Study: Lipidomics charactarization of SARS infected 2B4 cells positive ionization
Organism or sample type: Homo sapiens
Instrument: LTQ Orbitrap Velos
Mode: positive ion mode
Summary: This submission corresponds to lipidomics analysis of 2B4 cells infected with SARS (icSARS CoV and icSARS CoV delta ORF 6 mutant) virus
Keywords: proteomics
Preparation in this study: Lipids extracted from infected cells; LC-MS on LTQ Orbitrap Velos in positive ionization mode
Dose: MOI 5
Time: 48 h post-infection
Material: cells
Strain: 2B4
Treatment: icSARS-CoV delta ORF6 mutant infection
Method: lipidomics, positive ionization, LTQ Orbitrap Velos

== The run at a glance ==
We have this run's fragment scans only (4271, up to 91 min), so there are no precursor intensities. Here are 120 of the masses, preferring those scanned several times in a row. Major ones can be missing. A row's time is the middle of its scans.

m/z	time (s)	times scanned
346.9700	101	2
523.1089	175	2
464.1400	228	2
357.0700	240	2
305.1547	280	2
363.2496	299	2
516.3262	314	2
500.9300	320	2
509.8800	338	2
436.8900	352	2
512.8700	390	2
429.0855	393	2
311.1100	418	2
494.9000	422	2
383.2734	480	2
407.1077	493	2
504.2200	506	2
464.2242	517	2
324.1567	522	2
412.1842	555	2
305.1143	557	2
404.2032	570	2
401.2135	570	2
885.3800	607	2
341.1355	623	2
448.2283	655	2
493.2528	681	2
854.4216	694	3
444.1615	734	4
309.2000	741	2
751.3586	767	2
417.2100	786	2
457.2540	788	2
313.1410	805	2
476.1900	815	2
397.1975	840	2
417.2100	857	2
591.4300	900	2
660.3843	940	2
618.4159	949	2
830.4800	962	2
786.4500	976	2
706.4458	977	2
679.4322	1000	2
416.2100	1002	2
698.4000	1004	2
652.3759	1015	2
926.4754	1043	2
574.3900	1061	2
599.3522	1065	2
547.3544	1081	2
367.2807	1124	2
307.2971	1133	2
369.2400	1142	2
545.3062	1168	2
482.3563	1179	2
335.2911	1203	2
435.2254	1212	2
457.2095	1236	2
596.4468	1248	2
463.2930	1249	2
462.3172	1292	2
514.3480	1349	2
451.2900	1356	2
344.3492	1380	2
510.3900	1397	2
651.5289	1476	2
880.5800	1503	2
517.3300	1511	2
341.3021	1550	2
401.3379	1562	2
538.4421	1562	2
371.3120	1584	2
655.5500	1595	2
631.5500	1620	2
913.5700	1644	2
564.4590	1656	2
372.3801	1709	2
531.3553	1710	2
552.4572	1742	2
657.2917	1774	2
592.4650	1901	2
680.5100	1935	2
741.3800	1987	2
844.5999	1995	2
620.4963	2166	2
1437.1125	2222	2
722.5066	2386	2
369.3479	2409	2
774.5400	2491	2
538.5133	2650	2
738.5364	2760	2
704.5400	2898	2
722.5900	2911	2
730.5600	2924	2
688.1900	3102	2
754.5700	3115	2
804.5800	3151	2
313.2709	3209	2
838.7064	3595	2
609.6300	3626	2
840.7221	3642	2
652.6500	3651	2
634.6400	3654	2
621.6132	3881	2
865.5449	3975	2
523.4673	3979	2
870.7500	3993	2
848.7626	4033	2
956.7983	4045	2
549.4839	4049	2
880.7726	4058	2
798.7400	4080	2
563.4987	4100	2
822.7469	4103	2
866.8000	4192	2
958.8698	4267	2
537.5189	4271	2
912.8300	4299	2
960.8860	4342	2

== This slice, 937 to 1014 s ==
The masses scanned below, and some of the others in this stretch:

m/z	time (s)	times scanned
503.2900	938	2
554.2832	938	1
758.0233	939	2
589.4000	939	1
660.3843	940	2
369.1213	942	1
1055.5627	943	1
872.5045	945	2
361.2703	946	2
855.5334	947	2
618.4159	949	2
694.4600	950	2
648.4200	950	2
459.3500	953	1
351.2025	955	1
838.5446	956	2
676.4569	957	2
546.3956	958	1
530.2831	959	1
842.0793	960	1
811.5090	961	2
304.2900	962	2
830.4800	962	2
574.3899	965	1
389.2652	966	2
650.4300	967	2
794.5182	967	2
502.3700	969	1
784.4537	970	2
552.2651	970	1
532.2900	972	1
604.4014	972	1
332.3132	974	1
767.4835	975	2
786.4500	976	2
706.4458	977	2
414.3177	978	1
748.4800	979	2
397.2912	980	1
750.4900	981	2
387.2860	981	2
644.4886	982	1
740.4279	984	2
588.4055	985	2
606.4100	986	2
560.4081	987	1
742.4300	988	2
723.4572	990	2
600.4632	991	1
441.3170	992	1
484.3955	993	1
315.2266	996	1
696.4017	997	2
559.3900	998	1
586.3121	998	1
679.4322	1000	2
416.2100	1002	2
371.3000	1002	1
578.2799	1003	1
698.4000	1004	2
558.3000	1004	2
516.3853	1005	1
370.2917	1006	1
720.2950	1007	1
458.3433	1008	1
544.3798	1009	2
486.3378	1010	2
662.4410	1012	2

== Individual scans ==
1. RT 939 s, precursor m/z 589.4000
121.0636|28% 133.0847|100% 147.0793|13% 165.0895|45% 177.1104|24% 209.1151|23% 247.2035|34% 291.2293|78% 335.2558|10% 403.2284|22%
Ion C30H57N2O9+, likely [M+NH4]+ of C30H53NO9; structure open.
Peaks:
- 403.2284: C20H35O8+
- 335.2558: C21H35O3+
- 291.2293: C19H31O2+
- 247.2035: C17H27O+
- 209.1151: C12H17O3+
- 177.1104: C8H17O4+
- 165.0895: C10H13O2+
- 147.0793: C10H11O+
- 133.0847: C6H13O3+
- 121.0636: C8H9O+
Chance of each structure for C30H53NO9 [M+NH4]+:
- CCCCCCCCCc1ccc(OCCOCCOCCOCCOCCOCCOCCOC(N)=O)cc1 (in silico) 11%
- something else 89%

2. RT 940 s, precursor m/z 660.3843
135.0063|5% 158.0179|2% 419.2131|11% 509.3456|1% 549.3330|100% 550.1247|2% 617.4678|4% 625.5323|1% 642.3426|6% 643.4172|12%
Ion C40H54NO7+, likely [M+NH4]+ of C40H50O7; structure open. A better scan would help confirm this.
Peaks:
- 549.3330: C38H45O3+
Chance of each structure for C40H50O7 [M+NH4]+:
- CCCCOCC(O)COc1ccc(C(C)(C)c2ccc(OCC(O)COc3ccc(C(C)(C)c4ccc(O)cc4)cc3)cc2)cc1 (in silico) 15%
- something else 85%

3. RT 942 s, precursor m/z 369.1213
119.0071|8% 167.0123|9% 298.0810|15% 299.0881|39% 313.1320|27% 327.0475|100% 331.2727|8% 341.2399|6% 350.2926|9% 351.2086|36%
Best ion formula, uncertain: C21H22O4P+. A better scan would help confirm this.

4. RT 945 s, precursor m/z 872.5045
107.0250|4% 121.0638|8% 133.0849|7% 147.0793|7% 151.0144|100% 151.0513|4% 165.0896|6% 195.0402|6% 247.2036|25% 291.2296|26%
Best ion formula, uncertain: C48H74NO13+. A better scan would help confirm this. Much of the strong signal is not assigned to this ion.

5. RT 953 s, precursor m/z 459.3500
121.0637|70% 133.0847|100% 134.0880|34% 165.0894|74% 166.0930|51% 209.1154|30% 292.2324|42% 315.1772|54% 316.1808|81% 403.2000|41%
Low-mass fragments fit 133.0847 C6H13O3+, 121.0637 C8H9O+. Often a marker: 133.0847 (polyethylene glycol unit); isomers are possible. Formula: undetermined. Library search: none.

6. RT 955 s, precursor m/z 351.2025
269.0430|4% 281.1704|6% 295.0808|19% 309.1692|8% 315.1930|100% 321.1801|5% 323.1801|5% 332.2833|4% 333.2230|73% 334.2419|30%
Best ion formula, uncertain: C22H27N2O2+. A better scan would help confirm this. Much of the strong signal is not assigned to this ion.

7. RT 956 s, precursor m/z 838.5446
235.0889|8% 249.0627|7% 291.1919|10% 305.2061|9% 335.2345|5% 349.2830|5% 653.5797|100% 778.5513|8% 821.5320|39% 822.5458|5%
Best ion formula, uncertain: C42H80NO15+. A better scan would help confirm this.

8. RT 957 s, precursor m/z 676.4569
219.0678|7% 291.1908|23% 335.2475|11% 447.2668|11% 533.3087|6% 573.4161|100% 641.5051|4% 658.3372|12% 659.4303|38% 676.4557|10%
The ion is C35H66NO11+. A better scan would help confirm this.

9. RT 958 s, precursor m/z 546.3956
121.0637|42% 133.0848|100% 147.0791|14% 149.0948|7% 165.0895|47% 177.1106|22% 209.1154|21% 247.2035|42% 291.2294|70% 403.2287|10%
Tentatively CCCCCCCCCc1ccc(OCCOCCOCCOCCOCCOCCOCCO)cc1 or a related isomer (C29H52O8, [M+NH4]+).
Peaks:
- 403.2287: C20H35O8+
- 291.2294: C19H31O2+
- 247.2035: C17H27O+
- 209.1154: C12H17O3+
- 165.0895: C10H13O2+
- 149.0948: C10H13O+
- 147.0791: C10H11O+
- 121.0637: C8H9O+
Chance of each structure for C29H52O8 [M+NH4]+:
- CCCCCCCCCc1ccc(OCCOCCOCCOCCOCCOCCOCCO)cc1 17%
- CCCCCCC(C)(C)c1ccc(OCCOCCOCCOCCOCCOCCOCCO)cc1 17%
- something else 66%

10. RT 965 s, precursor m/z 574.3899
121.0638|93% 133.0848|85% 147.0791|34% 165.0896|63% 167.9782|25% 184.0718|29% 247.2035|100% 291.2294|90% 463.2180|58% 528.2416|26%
Tentatively CCCCCCCCCc1ccc(OCCOCCOCCOCCOCCOCCOCCC(=O)O)cc1 (C30H52O9, [M+NH4]+).
Peaks:
- 291.2294: C19H31O2+
- 247.2035: C17H27O+
- 165.0896: C10H13O2+
- 147.0791: C10H11O+
- 133.0848: C6H13O3+
- 121.0638: C8H9O+
Chance of each structure for C30H52O9 [M+NH4]+:
- CCCCCCCCCc1ccc(OCCOCCOCCOCCOCCOCCOCCC(=O)O)cc1 56%
- CCCCCCCCCc1ccc(OCCOCCOCCOCCOCCOCCOCC(=O)OC)cc1 4%
- something else 40%

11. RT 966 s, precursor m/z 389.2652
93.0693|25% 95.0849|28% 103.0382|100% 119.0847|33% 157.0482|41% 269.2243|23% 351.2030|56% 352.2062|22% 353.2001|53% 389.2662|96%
Low-mass fragments fit 157.0482 C7H9O4+, 119.0847 C9H11+, 103.0382 C4H7O3+, 95.0849 C7H11+, 93.0693 C7H9+. Formula: undetermined. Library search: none.

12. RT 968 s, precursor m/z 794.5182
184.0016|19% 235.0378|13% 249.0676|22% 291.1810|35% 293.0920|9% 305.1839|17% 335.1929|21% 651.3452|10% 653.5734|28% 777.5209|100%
The ion is C40H76NO14+. A better scan would help confirm this.

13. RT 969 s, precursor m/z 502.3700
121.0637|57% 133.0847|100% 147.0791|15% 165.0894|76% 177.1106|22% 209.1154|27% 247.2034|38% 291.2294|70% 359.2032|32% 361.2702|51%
Tentatively CCCCCCCCCc1ccc(OCCOCCOCCOCCOCCOCCO)cc1 or a related isomer (C27H48O7, [M+NH4]+).
Peaks:
- 359.2032: C18H31O7+
- 247.2034: C17H27O+
- 209.1154: C12H17O3+
- 165.0894: C10H13O2+
- 147.0791: C10H11O+
- 121.0637: C8H9O+
Chance of each structure for C27H48O7 [M+NH4]+:
- CCCCCCCCCc1ccc(OCCOCCOCCOCCOCCOCCO)cc1 37%
- CCCCCCC(C)(C)c1ccc(OCCOCCOCCOCCOCCOCCO)cc1 29%
- CCC(C)CCC(CC)c1ccc(OCCOCCOCCOCCOCCOCCO)cc1 4%
- something else 30%

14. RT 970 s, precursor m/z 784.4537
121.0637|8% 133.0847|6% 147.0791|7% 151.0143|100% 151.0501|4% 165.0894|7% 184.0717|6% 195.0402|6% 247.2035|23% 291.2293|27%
Low-mass fragments fit 133.0847 C6H13O3+, 121.0637 C8H9O+. Formula: undetermined. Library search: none.

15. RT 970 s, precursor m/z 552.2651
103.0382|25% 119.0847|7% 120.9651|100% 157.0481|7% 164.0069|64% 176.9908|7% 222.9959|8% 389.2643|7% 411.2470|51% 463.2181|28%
Ion C26H44NNaO8P+, likely [M+Na]+ of C26H44NO8P; structure open.
Peaks:
- 463.2181: C23H37NaO6P+
- 411.2470: C24H36NaO4+
- 222.9959: C4H9NaO7P+
- 176.9908: C3H7NaO5P+
- 164.0069: C2H8NNaO4P+
- 157.0481: C7H9O4+
- 119.0847: C9H11+
- 103.0382: C4H7O3+
Chance of each structure for C26H44NO8P [M+Na]+:
- CCCCCC=CCC=CCC=CCC=CCCCC(=O)OC(COC=O)COP(=O)(O)OCCN (in silico) 14%
- CCCCCC=CCC=CCC=CCC=CCCCC(=O)OCC(COP(=O)(O)OCCN)OC=O (in silico) 6%
- something else 80%

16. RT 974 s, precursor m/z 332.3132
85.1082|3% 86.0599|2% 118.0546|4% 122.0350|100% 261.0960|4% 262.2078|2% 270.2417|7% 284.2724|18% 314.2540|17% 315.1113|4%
The ion is C19H42NO3+. A better scan would help confirm this.

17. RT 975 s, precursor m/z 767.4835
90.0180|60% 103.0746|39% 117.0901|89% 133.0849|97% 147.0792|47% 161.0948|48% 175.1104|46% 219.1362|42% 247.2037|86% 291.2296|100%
Low-mass fragments fit 133.0849 C6H13O3+, 117.0901 C6H13O2+, 103.0746 C5H11O2+. Often a marker: 133.0849 (polyethylene glycol unit); isomers are possible. Formula: undetermined. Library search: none.

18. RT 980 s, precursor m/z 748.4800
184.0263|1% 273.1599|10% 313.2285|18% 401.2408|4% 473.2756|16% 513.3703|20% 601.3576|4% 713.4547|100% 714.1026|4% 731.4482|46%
Best ion formula, uncertain: C38H70NO13+. A better scan would help confirm this. Much of the strong signal is not assigned to this ion.

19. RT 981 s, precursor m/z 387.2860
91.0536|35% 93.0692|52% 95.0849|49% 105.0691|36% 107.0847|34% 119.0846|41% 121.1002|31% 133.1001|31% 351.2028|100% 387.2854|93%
The ion is C25H39O3+.
Peaks:
- 387.2854: precursor
- 133.1001: C10H13+
- 121.1002: C9H13+
- 119.0846: C9H11+
- 107.0847: C8H11+
- 105.0691: C8H9+
- 95.0849: C7H11+
- 93.0692: C7H9+
- 91.0536: C7H7+

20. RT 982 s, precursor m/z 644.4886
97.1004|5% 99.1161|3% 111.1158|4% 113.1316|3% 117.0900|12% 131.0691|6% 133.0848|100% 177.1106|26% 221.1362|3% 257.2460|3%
Tentatively CCCCCCCCCCCCOCCOCCOCCOCCOCCOCCOCCOCCOCCOCCO or a related isomer (C32H66O11, [M+NH4]+). Class: Organooxygen compounds.
Peaks:
- 177.1106: C8H17O4+
- 133.0848: C6H13O3+
- 131.0691: C6H11O3+
- 117.0900: C6H13O2+
- 97.1004: C7H13+

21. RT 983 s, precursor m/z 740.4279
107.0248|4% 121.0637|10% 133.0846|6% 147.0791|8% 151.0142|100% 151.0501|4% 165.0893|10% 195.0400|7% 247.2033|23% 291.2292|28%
Low-mass fragments fit 133.0846 C6H13O3+, 121.0637 C8H9O+. Candidate ion formulas, none certain: C35H67NO13P+, score 0.38; C40H63NNaO10+, score 0.13. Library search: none.

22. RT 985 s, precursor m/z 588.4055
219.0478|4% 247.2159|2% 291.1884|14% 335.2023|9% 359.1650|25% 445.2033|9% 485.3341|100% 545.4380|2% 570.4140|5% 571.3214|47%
Best ion formula, uncertain: C31H58NO9+. A better scan would help confirm this.

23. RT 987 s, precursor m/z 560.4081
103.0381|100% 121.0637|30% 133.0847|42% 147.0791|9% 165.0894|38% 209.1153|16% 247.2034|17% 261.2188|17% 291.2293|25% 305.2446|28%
Best ion formula, uncertain: C30H58NO8+.
Peaks:
- 305.2446: C20H33O2+
- 291.2293: C19H31O2+
- 261.2188: C18H29O+
- 247.2034: C17H27O+
- 209.1153: C12H17O3+
- 165.0894: C10H13O2+
- 147.0791: C10H11O+
- 121.0637: C8H9O+
- 103.0381: C4H7O3+
Chance of each structure for C30H54O8 [M+NH4]+:
- CCCCCCCCCCc1ccc(OCCOCCOCCOCCOCCOCCOCCO)cc1 (in silico) 7%
- CCCCCCCC(C)(C)c1ccc(OCCOCCOCCOCCOCCOCCOCCO)cc1 (in silico) 3%
- something else 90%

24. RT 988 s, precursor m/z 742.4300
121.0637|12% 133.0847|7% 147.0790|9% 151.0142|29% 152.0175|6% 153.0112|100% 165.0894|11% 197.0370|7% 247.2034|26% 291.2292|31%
Low-mass fragments fit 133.0847 C6H13O3+, 121.0637 C8H9O+. Formula: undetermined. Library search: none.

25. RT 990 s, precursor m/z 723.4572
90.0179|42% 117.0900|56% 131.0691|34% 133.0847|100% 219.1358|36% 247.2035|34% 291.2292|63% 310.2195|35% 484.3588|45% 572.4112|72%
Low-mass fragments fit 133.0847 C6H13O3+, 131.0691 C6H11O3+, 117.0900 C6H13O2+. Often a marker: 133.0847 (polyethylene glycol unit); isomers are possible. Candidate ion formulas, none certain: C35H67N2O13+, score 0.35. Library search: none.

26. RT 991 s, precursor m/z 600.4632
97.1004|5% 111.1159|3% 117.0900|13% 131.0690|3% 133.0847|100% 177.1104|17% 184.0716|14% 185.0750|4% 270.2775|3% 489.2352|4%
Likely Polidocanol, CCCCCCCCCCCCOCCOCCOCCOCCOCCOCCOCCOCCOCCO or a close isomer (C30H62O10, [M+NH4]+). Class: Organooxygen compounds.
Peaks:
- 177.1104: C8H17O4+
- 133.0847: C6H13O3+
- 117.0900: C6H13O2+
- 97.1004: C7H13+

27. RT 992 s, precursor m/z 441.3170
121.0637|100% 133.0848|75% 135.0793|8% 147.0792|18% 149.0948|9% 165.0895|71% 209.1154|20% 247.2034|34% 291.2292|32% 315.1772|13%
Tentatively CCCCCCCCCc1ccc(OCCOCCOCCOCCOCCO)cc1 or a related isomer (C25H44O6, [M+H]+).
Peaks:
- 315.1772: C16H27O6+
- 291.2292: C19H31O2+
- 247.2034: C17H27O+
- 209.1154: C12H17O3+
- 165.0895: C10H13O2+
- 149.0948: C10H13O+
- 147.0792: C10H11O+
- 135.0793: C9H11O+
- 121.0637: C8H9O+
Chance of each structure for C25H44O6 [M+H]+:
- CCCCCCCCCc1ccc(OCCOCCOCCOCCOCCO)cc1 11%
- CCCCCCC(C)(C)c1ccc(OCCOCCOCCOCCOCCO)cc1 9%
- CCC(C)CCC(CC)c1ccc(OCCOCCOCCOCCOCCO)cc1 4%
- something else 76%

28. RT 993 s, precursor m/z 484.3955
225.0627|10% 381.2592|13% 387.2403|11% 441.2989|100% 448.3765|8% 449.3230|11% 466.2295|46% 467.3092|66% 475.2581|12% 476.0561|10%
Best ion formula, uncertain: C28H54NO5+. A better scan would help confirm this. Much of the strong signal is not assigned to this ion.

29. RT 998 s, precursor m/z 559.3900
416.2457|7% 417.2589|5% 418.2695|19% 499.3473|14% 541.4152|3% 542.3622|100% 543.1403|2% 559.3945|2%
Formula: undetermined. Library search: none.

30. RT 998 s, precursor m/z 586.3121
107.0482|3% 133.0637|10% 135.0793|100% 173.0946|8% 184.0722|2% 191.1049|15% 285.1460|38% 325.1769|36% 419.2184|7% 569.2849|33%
Tentatively CC(C)(c1ccc(O)cc1)c1ccc(OCC(O)COc2ccc(C(C)(C)c3ccc(OCC4CO4)cc3)cc2)cc1 or a related isomer (C36H40O6, [M+NH4]+).
Peaks:
- 569.2849: C36H41O6+
- 419.2184: C27H31O4+
- 325.1769: C21H25O3+
- 285.1460: C18H21O3+
- 191.1049: C12H15O2+
- 173.0946: C12H13O+
- 135.0793: C9H11O+
- 133.0637: C9H9O+
Chance of each structure for C36H40O6 [M+NH4]+:
- CC(C)(c1ccc(O)cc1)c1ccc(OCC(O)COc2ccc(C(C)(C)c3ccc(OCC4CO4)cc3)cc2)cc1 22%
- CC1(C)c2ccc(cc2)OCC(O)COc2ccc(cc2)C(C)(C)c2ccc(cc2)OCC(O)COc2ccc1cc2 22%
- something else 56%

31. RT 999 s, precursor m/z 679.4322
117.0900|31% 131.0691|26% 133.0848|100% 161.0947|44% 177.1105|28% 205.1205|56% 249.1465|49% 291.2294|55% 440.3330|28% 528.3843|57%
Best ion formula, uncertain: C33H63N2O12+.
Peaks:
- 528.3843: C29H54NO7+
- 440.3330: C25H46NO5+
- 291.2294: C19H31O2+
- 249.1465: C15H21O3+
- 205.1205: C13H17O2+
- 177.1105: C8H17O4+
- 161.0947: C11H13O+
- 133.0848: C6H13O3+
- 131.0691: C6H11O3+
- 117.0900: C6H13O2+

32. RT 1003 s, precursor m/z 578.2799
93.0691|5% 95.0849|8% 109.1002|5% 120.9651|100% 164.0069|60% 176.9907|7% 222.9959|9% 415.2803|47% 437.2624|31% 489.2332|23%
The ion is C28H46NNaO8P+.
Peaks:
- 489.2332: C25H39NaO6P+
- 437.2624: C26H38NaO4+
- 415.2803: C26H39O4+
- 222.9959: C4H9NaO7P+
- 176.9907: C3H7NaO5P+
- 164.0069: C2H8NNaO4P+
- 109.1002: C8H13+
- 95.0849: C7H11+
- 93.0691: C7H9+

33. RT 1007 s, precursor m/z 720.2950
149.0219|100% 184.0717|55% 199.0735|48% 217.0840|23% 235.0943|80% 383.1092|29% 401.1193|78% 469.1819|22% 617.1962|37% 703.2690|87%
Neutral losses: NH3 to 703.2690. Candidate ion formulas, none certain: C31H50N3O14S+, score 0.21. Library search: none.

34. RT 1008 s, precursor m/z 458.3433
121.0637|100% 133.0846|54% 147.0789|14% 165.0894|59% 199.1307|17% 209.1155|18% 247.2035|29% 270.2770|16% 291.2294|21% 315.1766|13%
Tentatively CCCCCCC(C)(C)c1ccc(OCCOCCOCCOCCOCCO)cc1 or a related isomer (C25H44O6, [M+NH4]+).
Peaks:
- 315.1766: C16H27O6+
- 270.2770: C17H36NO+
- 247.2035: C17H27O+
- 209.1155: C12H17O3+
- 199.1307: C11H19O3+
- 165.0894: C10H13O2+
- 147.0789: C10H11O+
- 121.0637: C8H9O+
Chance of each structure for C25H44O6 [M+NH4]+:
- CCCCCCC(C)(C)c1ccc(OCCOCCOCCOCCOCCO)cc1 31%
- CCCCCCCCCc1ccc(OCCOCCOCCOCCOCCO)cc1 11%
- CCCCCC(C)(CC)c1ccc(OCCOCCOCCOCCOCCO)cc1 4%
- CCC(C)CCC(CC)c1ccc(OCCOCCOCCOCCOCCO)cc1 4%
- something else 50%

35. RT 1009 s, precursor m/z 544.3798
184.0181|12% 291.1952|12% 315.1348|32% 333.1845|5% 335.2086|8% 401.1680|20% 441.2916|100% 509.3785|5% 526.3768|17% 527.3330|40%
Best ion formula, uncertain: C29H54NO8+. A better scan would help confirm this.

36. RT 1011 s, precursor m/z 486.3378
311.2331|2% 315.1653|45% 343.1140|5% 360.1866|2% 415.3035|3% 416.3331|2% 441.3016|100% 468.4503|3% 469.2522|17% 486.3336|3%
The ion is C26H48NO7+. A better scan would help confirm this. Much of the strong signal is not assigned to this ion.

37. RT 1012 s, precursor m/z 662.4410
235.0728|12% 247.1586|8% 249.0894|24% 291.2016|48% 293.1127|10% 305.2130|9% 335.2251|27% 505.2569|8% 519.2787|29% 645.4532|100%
The ion is C34H64NO11+. A better scan would help confirm this.

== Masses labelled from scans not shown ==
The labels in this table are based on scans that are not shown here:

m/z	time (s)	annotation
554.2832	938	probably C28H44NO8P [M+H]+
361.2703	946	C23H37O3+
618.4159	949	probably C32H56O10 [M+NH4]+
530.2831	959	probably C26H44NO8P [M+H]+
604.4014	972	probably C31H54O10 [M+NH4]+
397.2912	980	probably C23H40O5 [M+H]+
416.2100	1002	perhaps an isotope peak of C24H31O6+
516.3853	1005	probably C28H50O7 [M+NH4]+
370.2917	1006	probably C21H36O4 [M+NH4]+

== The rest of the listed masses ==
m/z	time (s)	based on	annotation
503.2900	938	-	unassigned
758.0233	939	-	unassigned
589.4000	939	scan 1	probably C30H53NO9 [M+NH4]+
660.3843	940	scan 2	probably C40H50O7 [M+NH4]+
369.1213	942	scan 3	tentatively C21H22O4P+
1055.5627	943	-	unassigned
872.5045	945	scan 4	tentatively C48H74NO13+ (the spectrum may be mixed)
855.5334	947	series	probably an ethoxylated polymer, in a series 44.026 Da apart in neutral mass
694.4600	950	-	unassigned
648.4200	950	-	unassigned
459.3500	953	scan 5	unassigned
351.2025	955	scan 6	tentatively C22H27N2O2+ (the spectrum may be mixed)
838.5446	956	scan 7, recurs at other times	tentatively C42H80NO15+ (perhaps background, or a peak's tail)
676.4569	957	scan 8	probably C35H66NO11+
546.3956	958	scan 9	tentatively CCCCCCCCCc1ccc(OCCOCCOCCOCCOCCOCCOCCO)cc1 or an isomer, C29H52O8 [M+NH4]+, usually a lab contaminant
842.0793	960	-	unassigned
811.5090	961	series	probably an ethoxylated polymer, in a series 44.026 Da apart in neutral mass
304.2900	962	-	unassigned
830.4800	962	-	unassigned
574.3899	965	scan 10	tentatively CCCCCCCCCc1ccc(OCCOCCOCCOCCOCCOCCOCCC(=O)O)cc1, C30H52O9 [M+NH4]+, usually a lab contaminant
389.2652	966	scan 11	unassigned
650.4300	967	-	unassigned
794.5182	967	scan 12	probably C40H76NO14+
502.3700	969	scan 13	tentatively CCCCCCCCCc1ccc(OCCOCCOCCOCCOCCOCCO)cc1 or an isomer, C27H48O7 [M+NH4]+, usually a lab contaminant
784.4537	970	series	probably an ethoxylated polymer, in a series 44.026 Da apart in neutral mass
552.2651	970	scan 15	probably C26H44NO8P [M+Na]+
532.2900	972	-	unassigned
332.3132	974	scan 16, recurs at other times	probably C19H42NO3+ (perhaps background, or a peak's tail)
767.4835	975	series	probably an ethoxylated polymer, in a series 44.026 Da apart in neutral mass
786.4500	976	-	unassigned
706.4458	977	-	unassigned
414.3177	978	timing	probably [M+NH4]+ of the molecule that gives 397.2912 (C23H40O5)
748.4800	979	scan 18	tentatively C38H70NO13+ (the spectrum may be mixed)
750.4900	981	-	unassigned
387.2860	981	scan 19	C25H39O3+
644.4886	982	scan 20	tentatively CCCCCCCCCCCCOCCOCCOCCOCCOCCOCCOCCOCCOCCOCCO or an isomer, C32H66O11 [M+NH4]+, usually a lab contaminant
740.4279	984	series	probably an ethoxylated polymer, in a series 44.026 Da apart in neutral mass
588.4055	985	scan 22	tentatively C31H58NO9+
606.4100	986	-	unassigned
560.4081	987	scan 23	tentatively C30H58NO8+
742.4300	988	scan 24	unassigned
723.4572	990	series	probably an ethoxylated polymer, in a series 44.026 Da apart in neutral mass
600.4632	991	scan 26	likely Polidocanol or an isomer, C30H62O10 [M+NH4]+, usually a lab contaminant
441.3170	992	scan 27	tentatively CCCCCCCCCc1ccc(OCCOCCOCCOCCOCCO)cc1 or an isomer, C25H44O6 [M+H]+, usually a lab contaminant
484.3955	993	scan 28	tentatively C28H54NO5+ (the spectrum may be mixed)
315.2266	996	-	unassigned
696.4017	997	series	probably an ethoxylated polymer, in a series 44.026 Da apart in neutral mass
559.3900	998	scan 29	unassigned
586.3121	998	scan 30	tentatively CC(C)(c1ccc(O)cc1)c1ccc(OCC(O)COc2ccc(C(C)(C)c3ccc(OCC4CO4)cc3)cc2)cc1 or an isomer, C36H40O6 [M+NH4]+, usually a lab contaminant
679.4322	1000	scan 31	tentatively C33H63N2O12+
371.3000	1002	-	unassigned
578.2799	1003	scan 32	C28H46NNaO8P+
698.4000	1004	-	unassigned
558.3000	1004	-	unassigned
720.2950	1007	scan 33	unassigned
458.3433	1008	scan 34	tentatively CCCCCCC(C)(C)c1ccc(OCCOCCOCCOCCOCCO)cc1 or an isomer, C25H44O6 [M+NH4]+, usually a lab contaminant
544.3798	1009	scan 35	tentatively C29H54NO8+
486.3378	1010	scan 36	probably C26H48NO7+ (the spectrum may be mixed)
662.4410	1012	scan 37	probably C34H64NO11+

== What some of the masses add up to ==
- At 980 s, 2 masses probably come from one molecule, C23H40O5: 397.2912 [M+H]+ and 414.3177 [M+NH4]+.